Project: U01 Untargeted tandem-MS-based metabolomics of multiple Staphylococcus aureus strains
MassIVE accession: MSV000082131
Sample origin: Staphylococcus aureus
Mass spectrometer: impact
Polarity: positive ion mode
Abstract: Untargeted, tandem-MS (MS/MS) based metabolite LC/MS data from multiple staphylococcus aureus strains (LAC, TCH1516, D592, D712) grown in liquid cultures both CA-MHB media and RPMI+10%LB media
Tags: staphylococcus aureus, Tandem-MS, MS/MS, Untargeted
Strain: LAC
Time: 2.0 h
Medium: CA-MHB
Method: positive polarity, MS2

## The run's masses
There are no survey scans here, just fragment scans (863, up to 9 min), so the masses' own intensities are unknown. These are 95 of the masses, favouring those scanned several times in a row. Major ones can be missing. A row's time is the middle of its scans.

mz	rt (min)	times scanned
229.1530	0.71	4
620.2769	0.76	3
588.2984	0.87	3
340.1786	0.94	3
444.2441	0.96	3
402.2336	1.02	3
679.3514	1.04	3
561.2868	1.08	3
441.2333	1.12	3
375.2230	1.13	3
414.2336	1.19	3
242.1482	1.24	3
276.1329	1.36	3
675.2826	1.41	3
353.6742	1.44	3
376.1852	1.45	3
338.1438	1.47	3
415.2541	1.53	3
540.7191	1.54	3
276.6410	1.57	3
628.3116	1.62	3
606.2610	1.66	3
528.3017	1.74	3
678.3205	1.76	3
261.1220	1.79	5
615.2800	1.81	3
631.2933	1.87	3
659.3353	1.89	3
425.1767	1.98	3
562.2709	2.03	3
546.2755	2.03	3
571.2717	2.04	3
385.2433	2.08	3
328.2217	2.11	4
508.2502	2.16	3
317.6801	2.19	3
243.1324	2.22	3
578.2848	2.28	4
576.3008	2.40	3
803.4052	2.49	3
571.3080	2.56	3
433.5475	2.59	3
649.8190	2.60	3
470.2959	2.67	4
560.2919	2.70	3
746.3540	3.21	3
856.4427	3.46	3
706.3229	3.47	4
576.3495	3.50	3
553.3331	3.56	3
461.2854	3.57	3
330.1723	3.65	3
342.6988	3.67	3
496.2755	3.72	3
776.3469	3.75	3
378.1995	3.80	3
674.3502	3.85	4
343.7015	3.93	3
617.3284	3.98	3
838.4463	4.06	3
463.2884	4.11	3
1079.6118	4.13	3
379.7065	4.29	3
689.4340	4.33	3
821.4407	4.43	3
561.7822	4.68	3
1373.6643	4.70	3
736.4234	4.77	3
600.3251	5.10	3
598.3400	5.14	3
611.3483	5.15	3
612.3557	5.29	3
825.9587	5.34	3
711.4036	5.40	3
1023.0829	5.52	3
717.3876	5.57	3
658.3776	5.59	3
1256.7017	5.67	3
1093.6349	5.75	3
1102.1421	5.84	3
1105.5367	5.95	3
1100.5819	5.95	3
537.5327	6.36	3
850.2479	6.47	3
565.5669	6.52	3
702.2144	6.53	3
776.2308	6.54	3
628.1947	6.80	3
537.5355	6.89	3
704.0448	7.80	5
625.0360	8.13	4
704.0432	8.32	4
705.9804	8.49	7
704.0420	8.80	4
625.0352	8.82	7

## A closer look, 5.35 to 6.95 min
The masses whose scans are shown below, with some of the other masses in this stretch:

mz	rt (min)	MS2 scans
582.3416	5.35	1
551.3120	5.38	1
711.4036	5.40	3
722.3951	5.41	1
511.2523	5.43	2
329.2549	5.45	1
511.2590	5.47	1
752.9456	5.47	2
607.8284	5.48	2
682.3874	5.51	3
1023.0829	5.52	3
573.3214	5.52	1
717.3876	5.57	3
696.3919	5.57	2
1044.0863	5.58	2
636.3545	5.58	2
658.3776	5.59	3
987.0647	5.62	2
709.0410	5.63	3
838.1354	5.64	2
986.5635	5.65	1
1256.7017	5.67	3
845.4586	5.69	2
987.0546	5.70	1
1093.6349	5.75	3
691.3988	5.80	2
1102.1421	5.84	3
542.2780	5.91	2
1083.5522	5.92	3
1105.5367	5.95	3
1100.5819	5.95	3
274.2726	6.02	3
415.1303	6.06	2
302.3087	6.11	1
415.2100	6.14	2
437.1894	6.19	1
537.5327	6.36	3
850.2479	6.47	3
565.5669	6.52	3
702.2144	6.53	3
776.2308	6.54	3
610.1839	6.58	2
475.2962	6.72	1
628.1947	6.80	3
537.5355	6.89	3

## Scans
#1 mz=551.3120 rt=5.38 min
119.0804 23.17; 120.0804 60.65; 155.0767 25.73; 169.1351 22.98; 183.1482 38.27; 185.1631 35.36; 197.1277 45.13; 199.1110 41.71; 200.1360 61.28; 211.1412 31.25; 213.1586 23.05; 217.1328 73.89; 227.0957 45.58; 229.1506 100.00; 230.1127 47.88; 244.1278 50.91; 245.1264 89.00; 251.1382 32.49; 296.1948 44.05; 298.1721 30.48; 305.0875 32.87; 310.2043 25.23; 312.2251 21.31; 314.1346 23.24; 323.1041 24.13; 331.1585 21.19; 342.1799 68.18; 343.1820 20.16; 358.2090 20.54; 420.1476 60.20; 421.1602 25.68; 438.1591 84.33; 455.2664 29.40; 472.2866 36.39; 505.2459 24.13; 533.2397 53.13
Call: Fragments with one fitting formula: 120.0804 C8H10N+. No confident formula. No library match.

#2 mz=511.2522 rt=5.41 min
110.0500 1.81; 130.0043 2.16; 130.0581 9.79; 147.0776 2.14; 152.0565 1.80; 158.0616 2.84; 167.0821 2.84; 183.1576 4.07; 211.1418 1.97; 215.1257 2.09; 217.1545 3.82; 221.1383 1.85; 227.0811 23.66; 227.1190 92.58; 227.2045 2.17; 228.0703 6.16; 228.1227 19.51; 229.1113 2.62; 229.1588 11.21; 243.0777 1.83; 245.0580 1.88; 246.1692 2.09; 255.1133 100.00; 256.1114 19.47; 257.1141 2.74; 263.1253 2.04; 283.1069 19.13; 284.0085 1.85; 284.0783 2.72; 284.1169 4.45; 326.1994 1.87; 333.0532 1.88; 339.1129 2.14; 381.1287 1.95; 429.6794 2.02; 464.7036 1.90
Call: C27H35N4O6+; most likely C27H34N4O6 as [M+H]+. No structure assigned. A better scan would help confirm this. Confidence 0.86.
Peak formulas, by exact mass: 227.0811: C13H11N2O2+ | 229.1588: C16H21O+ | 256.1114: C19H14N+ | 283.1069: C16H15N2O3+

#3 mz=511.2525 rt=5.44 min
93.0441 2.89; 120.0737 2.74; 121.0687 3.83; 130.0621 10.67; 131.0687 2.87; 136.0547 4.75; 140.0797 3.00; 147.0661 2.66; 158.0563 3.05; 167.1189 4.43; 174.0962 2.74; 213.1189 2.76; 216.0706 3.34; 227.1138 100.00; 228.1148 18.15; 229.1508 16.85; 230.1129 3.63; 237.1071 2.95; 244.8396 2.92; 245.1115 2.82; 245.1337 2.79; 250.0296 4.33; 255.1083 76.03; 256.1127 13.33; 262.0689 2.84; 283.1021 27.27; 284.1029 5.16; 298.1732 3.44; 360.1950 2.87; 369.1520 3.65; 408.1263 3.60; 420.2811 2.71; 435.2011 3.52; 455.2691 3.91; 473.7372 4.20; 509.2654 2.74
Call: C27H35N4O6+; most likely C27H34N4O6 as [M+H]+. No structure assigned. Confidence 0.89.
Peak formulas, by exact mass: 227.1138: C9H15N4O3+ | 255.1083: C10H15N4O4+ | 283.1021: C11H15N4O5+

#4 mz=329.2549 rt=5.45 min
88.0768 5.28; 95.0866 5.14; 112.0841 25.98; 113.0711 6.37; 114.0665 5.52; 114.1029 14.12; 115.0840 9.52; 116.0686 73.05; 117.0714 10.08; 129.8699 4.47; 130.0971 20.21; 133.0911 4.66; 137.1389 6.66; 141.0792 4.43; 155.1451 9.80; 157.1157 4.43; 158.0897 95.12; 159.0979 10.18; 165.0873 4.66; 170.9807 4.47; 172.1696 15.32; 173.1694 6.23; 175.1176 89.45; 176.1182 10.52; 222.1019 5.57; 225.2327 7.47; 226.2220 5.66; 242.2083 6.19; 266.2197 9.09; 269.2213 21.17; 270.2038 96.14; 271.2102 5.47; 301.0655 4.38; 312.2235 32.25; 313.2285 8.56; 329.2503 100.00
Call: Putatively C10:0 N-Acyl Arginine (C16H32N4O3, [M+H]+): CCCCCCCCCC(=O)NC(CCCN=C(N)N)C(=O)O.
Peak formulas, by exact mass: 113.0711: C5H9N2O+ | 114.1029: C5H12N3+ | 130.0971: C5H12N3O+ loss of C11H21NO2 | 172.1696: C10H22NO+ (piece *NC(=O)CCCCCCCCC) | 175.1176: C6H15N4O2+ (piece *NC(CCCN=C(N)N)C(=O)O) | 225.2327: C14H29N2+ loss of C2H4N2O3 | 266.2197: C15H28N3O+ loss of CH5NO2 | 269.2213: C15H29N2O2+ loss of CH4N2O | 270.2038: C15H28NO3+ (piece *CCCC(NC(=O)CCCCCCCCC)C(=O)O) | 271.2102: C13H27N4O2+ loss of C3H6O | 329.2503: C16H33N4O3+ (precursor)

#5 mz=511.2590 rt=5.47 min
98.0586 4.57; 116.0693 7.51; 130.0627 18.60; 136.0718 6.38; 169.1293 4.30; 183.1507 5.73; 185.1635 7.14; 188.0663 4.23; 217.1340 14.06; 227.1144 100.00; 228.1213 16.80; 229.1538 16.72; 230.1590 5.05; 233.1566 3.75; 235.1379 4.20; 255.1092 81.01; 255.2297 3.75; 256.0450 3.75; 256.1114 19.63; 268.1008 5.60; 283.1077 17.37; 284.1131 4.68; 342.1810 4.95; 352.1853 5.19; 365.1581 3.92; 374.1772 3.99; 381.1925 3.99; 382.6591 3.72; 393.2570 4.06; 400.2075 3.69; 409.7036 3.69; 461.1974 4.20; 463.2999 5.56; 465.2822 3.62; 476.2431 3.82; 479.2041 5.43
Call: C27H35N4O6+; most likely C27H34N4O6 as [M+H]+. No structure assigned. Confidence 0.89.
Peak formulas, by exact mass: 98.0586: C5H8NO+ | 116.0693: C5H10NO2+ | 136.0718: C3H10N3O3+ | 185.1635: C10H21N2O+ | 188.0663: C6H10N3O4+ | 217.1340: C13H17N2O+ | 228.1213: C11H18NO4+ | 229.1538: C11H21N2O3+ | 235.1379: C8H19N4O4+ | 283.1077: C16H15N2O3+ | 352.1853: C17H26N3O5+ loss of C10H9NO

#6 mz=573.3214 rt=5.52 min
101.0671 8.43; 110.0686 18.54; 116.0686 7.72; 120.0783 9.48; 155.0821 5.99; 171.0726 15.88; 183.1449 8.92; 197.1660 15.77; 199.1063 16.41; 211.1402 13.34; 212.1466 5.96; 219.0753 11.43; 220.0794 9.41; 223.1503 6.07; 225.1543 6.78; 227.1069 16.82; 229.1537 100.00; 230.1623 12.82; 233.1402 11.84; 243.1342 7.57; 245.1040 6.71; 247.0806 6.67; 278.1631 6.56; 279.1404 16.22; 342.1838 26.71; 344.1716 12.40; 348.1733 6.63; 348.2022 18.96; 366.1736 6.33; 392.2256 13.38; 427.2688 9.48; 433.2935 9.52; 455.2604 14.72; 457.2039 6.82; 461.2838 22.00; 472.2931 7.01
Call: Tentative composition C25H45N6O9+. Confidence 0.51.
Peak formulas, by exact mass: 155.0821: C7H11N2O2+ | 199.1063: C9H15N2O3+ | 211.1402: C6H19N4O4+ | 219.0753: C11H11N2O3+ | 220.0794: C8H14NO6+ | 223.1503: C6H19N6O3+ | 225.1543: C7H21N4O4+ | 229.1537: C11H21N2O3+ | 230.1623: C14H20N3+ | 278.1631: C18H20N3+ | 342.1838: C12H28N3O8+ | 344.1716: C16H26NO7+ | 433.2935: C22H37N6O3+ loss of C3H8O6 | 457.2039: C18H29N6O8+ loss of C7H16O

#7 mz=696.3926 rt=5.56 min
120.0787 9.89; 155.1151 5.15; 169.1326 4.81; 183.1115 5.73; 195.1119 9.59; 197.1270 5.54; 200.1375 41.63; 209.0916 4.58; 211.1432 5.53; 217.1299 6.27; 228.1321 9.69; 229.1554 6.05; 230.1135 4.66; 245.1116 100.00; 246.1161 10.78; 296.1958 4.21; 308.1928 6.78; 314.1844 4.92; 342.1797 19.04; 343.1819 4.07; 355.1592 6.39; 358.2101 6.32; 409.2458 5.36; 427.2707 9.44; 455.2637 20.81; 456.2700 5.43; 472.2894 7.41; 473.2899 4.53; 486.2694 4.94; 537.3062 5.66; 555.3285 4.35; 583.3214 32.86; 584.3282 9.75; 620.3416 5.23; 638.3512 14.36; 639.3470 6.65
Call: Tentative composition C36H58NO12+. The call may need more than this one scan. Much of the strong signal is not assigned to this ion.

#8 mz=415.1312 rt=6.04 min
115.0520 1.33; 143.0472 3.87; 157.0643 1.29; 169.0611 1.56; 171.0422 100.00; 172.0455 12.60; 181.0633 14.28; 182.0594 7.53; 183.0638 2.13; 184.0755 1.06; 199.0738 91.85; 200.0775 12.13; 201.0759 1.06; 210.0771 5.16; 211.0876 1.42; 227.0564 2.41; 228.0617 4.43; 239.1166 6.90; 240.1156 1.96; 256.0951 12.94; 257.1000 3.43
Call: [M+H]+ of nafcillin (C21H22N2O5S); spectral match. CCOc1ccc2ccccc2c1C(=O)NC1C(=O)N2C1SC(C)(C)C2C(=O)O.
Peak formulas, by exact mass: 143.0472: C10H7O+ | 169.0611: C7H9N2O3+ | 182.0594: C12H8NO+ | 210.0771: C7H16NO4S+ | 211.0876: C10H15N2OS+ | 239.1166: C15H15N2O+ loss of C6H8O4S | 256.0951: C15H14NO3+ loss of C6H9NO2S

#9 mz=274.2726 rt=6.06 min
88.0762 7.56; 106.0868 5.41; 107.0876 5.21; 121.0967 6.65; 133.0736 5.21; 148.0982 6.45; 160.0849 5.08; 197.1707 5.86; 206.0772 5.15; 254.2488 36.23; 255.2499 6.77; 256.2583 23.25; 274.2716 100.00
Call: Tentative composition C16H36NO2+.

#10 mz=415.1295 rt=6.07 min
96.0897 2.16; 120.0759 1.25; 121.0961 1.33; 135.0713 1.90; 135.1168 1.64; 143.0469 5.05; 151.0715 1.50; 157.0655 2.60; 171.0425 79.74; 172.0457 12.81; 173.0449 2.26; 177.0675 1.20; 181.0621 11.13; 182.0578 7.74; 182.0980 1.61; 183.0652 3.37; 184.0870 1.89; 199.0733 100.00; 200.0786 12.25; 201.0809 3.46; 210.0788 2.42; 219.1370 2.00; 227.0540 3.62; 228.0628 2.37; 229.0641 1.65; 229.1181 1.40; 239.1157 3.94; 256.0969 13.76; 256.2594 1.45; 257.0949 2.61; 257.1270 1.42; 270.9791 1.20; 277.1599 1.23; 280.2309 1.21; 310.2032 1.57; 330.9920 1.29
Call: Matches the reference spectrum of nafcillin. Formula C21H22N2O5S, ion [M+H]+, structure CCOc1ccc2ccccc2c1C(=O)NC1C(=O)N2C1SC(C)(C)C2C(=O)O.
Peak formulas, by exact mass: 181.0621: C5H13N2O3S+ | 182.0578: C12H8NO+ | 210.0788: C7H16NO4S+ | 239.1157: C15H15N2O+ loss of C6H8O4S

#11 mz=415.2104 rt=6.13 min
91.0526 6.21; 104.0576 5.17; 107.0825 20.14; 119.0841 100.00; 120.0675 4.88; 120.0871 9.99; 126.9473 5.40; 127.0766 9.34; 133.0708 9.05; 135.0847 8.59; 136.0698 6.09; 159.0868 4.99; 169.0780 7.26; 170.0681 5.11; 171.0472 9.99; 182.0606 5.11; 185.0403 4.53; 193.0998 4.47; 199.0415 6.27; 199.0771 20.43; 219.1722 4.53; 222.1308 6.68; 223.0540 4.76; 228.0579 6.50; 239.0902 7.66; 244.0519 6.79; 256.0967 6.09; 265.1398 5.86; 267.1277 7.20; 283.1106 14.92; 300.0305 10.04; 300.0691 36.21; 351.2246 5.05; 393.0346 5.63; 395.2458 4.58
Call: C22H32NaO6+; most likely C22H32O6 as [M+Na]+. No structure assigned. Confidence 0.78.
Peak formulas, by exact mass: 119.0841: C9H11+ | 185.0403: C6H10NaO5+ | 193.0998: C15H13+ | 239.0902: C12H15O5+ loss of C10H17NaO
Candidates for C22H32O6 [M+Na]+, with the chance of each: CC(=O)OC1(C)C(OC(=O)C2(C)OC2C)CCC2(C)CC(=O)C(=C(C)C)CC21 0.36 | none of these 0.64

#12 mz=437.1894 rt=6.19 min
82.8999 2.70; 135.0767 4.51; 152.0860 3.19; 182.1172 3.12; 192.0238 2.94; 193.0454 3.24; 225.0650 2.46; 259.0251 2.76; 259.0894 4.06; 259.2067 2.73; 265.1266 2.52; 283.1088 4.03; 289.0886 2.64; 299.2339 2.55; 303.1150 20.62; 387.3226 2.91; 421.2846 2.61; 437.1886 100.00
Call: Appears at about the same time as scan 11, and the two masses fit one molecule, C22H32O6, as [M+Na]+ there and [M+2Na-H]+ here. From this scan alone: C24H30NaO6+; most likely C24H30O6 as [M+Na]+. No structure assigned. A better scan would help confirm this. Confidence 0.87.
Peak formulas, by exact mass: 135.0767: C7H12NaO+ | 193.0454: C8H10NaO4+ | 283.1088: C21H15O+ | 437.1886: C24H30NaO6+ (precursor)
Candidates for C24H30O6 [M+Na]+, with the chance of each: Dimethyldibenzylidene sorbitol, Cc1ccc(C2OC3COC(c4ccc(C)c(C)c4)OC3C(C(O)CO)O2)cc1C 0.19 | CCc1ccc(C2OC3COC(c4ccc(CC)cc4)OC3C(C(O)CO)O2)cc1 0.04 | Cc1ccc(C2OC3COC(c4ccc(C)cc4C)OC3C(C(O)CO)O2)c(C)c1 0.04 | Cc1ccc(C2OCC(C3OC(c4ccc(C)c(C)c4)OC3C(O)CO)O2)cc1C 0.03 | none of these 0.70

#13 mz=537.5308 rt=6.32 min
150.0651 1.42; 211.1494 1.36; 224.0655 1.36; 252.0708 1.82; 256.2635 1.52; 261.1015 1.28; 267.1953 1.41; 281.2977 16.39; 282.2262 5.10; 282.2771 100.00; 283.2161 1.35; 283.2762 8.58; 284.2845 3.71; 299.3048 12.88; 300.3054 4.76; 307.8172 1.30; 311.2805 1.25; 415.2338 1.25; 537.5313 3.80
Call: C34H69N2O2+; most likely C34H68N2O2 as [M+H]+. No structure assigned. A better scan would help confirm this. Confidence 0.92.
Peak formulas, by exact mass: 282.2771: C18H36NO+ | 299.3048: C18H39N2O+ | 537.5313: C34H69N2O2+ (precursor)
Candidates for C34H68N2O2 [M+H]+, with the chance of each: N-[2-(hexadecanoylamino)ethyl]hexadecanamide, CCCCCCCCCCCCCCCC(=O)NCCNC(=O)CCCCCCCCCCCCCCC 0.45 | none of these 0.55

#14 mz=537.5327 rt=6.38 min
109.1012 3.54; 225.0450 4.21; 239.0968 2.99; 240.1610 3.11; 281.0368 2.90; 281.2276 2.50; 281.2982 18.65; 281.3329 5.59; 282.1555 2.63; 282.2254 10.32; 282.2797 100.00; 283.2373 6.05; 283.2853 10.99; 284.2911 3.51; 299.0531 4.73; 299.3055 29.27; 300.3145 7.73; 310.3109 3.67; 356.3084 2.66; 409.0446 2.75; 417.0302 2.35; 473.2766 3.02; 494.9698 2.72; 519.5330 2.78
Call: [M+H]+ of C34H68N2O2; a weak lead is N-[2-(hexadecanoylamino)ethyl]hexadecanamide, CCCCCCCCCCCCCCCC(=O)NCCNC(=O)CCCCCCCCCCCCCCC or something close to it. Confidence 0.64. Class: Fatty Acyls.
Peak formulas, by exact mass: 282.2797: C18H36NO+ | 283.2373: C16H31N2O2+ | 299.3055: C18H39N2O+

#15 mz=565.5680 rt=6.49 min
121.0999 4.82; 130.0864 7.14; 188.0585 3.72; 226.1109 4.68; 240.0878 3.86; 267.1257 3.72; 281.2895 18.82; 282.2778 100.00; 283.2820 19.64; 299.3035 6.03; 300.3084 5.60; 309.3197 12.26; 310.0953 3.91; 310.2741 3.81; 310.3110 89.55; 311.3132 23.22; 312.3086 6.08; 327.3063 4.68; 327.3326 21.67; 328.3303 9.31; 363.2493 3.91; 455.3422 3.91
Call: [M+H]+ of C36H72N2O2; probably N-[2-(hexadecanoylamino)ethyl]octadecanamide, CCCCCCCCCCCCCCCCCC(=O)NCCNC(=O)CCCCCCCCCCCCCCC or a near isomer. Confidence 0.72.
Peak formulas, by exact mass: 121.0999: C9H13+ | 130.0864: C6H12NO2+ | 282.2778: C18H36NO+ | 299.3035: C18H39N2O+ | 310.3110: C20H40NO+ | 327.3326: C20H43N2O+

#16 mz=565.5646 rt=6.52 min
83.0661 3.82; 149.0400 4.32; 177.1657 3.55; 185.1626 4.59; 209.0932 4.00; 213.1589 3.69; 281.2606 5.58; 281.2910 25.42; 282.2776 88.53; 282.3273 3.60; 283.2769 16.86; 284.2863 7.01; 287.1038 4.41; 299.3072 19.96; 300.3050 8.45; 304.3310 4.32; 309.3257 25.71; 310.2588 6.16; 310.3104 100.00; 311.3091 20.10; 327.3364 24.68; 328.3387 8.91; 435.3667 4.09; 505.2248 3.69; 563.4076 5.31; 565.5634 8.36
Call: [M+H]+ of C36H72N2O2; probably N-[2-(hexadecanoylamino)ethyl]octadecanamide, CCCCCCCCCCCCCCCCCC(=O)NCCNC(=O)CCCCCCCCCCCCCCC or a near isomer. Confidence 0.72.
Peak formulas, by exact mass: 185.1626: C10H21N2O+ | 282.2776: C18H36NO+ | 309.3257: C20H41N2+ | 310.3104: C20H40NO+ | 327.3364: C20H43N2O+ | 565.5634: C36H73N2O2+ (precursor)

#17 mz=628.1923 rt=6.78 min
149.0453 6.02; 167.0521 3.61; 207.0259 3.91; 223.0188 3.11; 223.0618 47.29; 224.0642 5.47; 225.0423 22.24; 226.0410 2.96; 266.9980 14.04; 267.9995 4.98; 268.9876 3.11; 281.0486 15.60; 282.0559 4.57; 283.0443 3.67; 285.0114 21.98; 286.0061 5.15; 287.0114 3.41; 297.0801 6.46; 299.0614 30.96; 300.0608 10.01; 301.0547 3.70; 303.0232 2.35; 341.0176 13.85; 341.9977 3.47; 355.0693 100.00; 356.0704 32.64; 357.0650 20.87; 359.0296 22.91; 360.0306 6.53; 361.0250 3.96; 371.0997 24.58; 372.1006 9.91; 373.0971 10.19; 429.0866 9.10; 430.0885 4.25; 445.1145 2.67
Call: Precursor ion composition C27H34NO16+; no structure assigned.
Peak formulas, by exact mass: 266.9980: C7H7O11+ | 281.0486: C9H13O10+ | 297.0801: C10H17O10+ | 357.0650: C11H17O13+ | 373.0971: C12H21O13+ | 429.0866: C14H21O15+ loss of C13H13NO

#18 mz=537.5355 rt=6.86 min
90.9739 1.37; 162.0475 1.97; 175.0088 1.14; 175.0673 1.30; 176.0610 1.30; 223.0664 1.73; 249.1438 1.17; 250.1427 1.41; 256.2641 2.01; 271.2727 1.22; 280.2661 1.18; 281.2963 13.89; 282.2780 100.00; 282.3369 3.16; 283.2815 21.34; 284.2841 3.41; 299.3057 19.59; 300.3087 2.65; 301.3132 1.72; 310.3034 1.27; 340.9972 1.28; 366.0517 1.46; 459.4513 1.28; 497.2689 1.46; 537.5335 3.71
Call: C34H69N2O2+; most likely C34H68N2O2 as [M+H]+. No structure assigned. A better scan would help confirm this. Confidence 0.93.
Peak formulas, by exact mass: 282.2780: C18H36NO+ | 299.3057: C18H39N2O+ | 537.5335: C34H69N2O2+ (precursor)
Candidates for C34H68N2O2 [M+H]+, with the chance of each: N-[2-(hexadecanoylamino)ethyl]hexadecanamide, CCCCCCCCCCCCCCCC(=O)NCCNC(=O)CCCCCCCCCCCCCCC 0.45 | none of these 0.55

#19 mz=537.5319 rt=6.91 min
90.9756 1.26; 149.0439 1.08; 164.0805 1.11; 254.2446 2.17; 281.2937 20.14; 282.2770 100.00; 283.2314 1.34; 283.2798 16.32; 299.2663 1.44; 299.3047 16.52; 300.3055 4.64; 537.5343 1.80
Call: [M+H]+ of C34H68N2O2; a weak lead is N-[2-(hexadecanoylamino)ethyl]hexadecanamide, CCCCCCCCCCCCCCCC(=O)NCCNC(=O)CCCCCCCCCCCCCCC or something close to it. Confidence 0.68. Class: Fatty Acyls.
Peak formulas, by exact mass: 281.2937: C18H37N2+ | 282.2770: C18H36NO+ | 299.3047: C18H39N2O+ | 537.5343: C34H69N2O2+ (precursor)

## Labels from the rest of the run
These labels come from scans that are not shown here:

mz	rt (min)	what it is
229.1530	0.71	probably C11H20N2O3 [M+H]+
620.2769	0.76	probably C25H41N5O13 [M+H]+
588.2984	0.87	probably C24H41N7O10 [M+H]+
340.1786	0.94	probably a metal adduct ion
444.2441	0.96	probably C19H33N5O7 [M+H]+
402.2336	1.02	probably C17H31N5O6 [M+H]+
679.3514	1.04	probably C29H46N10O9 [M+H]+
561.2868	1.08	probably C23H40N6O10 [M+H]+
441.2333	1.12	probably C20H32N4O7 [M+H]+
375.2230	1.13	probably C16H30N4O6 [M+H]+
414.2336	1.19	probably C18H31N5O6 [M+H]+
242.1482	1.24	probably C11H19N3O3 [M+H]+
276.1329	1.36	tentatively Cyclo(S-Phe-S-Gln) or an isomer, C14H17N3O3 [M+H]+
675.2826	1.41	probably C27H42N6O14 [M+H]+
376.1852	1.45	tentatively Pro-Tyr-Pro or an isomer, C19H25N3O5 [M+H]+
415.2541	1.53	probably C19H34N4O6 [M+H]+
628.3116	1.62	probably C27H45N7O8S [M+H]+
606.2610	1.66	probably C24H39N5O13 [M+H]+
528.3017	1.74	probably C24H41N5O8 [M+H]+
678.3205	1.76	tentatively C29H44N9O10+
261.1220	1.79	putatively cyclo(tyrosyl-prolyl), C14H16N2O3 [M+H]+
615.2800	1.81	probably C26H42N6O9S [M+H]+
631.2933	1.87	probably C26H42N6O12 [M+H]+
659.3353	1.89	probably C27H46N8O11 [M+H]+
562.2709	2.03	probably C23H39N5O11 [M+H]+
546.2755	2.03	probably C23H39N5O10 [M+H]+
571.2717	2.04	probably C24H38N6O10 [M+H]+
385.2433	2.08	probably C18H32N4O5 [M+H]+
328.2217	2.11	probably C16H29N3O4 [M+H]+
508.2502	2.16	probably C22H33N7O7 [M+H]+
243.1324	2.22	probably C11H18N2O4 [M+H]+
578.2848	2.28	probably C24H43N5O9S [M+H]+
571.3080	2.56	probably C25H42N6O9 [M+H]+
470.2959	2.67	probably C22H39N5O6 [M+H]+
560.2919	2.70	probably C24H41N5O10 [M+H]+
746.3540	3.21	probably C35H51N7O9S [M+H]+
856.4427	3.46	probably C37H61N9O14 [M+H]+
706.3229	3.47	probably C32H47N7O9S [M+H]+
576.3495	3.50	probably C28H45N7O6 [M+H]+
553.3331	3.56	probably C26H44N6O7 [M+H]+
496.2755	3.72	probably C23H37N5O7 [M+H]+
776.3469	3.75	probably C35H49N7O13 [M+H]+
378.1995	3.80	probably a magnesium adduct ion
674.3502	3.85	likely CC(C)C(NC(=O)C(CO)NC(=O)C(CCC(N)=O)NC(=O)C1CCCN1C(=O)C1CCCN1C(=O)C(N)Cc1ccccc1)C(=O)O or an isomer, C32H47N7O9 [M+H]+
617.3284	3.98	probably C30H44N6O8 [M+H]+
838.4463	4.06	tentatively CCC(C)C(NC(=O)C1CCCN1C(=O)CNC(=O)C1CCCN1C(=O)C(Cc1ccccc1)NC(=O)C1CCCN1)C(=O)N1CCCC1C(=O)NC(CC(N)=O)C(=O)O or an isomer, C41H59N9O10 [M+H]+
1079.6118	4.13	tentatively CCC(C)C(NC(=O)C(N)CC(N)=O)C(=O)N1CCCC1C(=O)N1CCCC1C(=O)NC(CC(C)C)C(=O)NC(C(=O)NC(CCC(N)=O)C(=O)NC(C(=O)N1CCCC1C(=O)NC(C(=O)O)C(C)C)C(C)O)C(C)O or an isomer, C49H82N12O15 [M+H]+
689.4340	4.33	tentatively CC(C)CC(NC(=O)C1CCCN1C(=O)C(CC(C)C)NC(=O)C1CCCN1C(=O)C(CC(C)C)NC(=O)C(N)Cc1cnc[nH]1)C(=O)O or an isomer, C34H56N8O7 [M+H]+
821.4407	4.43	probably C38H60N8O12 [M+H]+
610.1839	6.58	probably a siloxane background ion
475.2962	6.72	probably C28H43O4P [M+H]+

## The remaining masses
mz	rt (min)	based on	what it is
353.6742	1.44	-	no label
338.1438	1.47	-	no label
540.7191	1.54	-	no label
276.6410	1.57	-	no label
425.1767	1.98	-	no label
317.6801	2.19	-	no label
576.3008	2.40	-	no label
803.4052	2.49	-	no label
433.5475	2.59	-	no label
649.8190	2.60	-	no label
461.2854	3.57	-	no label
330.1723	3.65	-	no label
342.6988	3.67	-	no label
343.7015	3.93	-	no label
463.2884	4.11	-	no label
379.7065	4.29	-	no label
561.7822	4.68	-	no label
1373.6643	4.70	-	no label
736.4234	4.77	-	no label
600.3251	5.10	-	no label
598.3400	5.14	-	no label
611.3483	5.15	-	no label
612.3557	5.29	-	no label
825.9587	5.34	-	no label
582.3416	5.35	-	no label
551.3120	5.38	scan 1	no label
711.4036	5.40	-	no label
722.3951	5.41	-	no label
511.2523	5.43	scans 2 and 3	probably C27H34N4O6 [M+H]+
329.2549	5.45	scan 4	putatively C10:0 N-Acyl Arginine, C16H32N4O3 [M+H]+
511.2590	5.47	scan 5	probably C27H34N4O6 [M+H]+
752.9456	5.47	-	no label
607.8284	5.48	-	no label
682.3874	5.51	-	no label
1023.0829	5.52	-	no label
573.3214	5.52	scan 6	tentatively C25H45N6O9+
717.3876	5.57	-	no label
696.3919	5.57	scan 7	tentatively C36H58NO12+ (the spectrum may be mixed)
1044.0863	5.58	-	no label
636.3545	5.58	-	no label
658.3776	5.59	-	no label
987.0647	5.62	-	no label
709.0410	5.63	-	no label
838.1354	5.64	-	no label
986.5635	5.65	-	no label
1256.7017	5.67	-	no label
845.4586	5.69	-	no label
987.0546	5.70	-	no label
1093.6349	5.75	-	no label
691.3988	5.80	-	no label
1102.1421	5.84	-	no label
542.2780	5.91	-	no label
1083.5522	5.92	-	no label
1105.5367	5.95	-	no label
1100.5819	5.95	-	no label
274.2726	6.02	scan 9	tentatively C16H36NO2+
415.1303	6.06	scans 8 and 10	putatively nafcillin, C21H22N2O5S [M+H]+
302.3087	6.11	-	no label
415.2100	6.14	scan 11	probably C22H32O6 [M+Na]+
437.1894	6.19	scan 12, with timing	probably C24H30O6 [M+Na]+, though it may just be [M+2Na-H]+ of the molecule that gives 415.2100 (C22H32O6)
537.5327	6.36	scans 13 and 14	tentatively N-[2-(hexadecanoylamino)ethyl]hexadecanamide or an isomer, C34H68N2O2 [M+H]+, usually a lab contaminant
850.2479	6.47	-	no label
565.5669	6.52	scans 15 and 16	likely N-[2-(hexadecanoylamino)ethyl]octadecanamide or an isomer, C36H72N2O2 [M+H]+, usually a lab contaminant
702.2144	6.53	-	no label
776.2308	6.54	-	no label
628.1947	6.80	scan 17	C27H34NO16+
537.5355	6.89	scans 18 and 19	tentatively N-[2-(hexadecanoylamino)ethyl]hexadecanamide or an isomer, C34H68N2O2 [M+H]+, usually a lab contaminant
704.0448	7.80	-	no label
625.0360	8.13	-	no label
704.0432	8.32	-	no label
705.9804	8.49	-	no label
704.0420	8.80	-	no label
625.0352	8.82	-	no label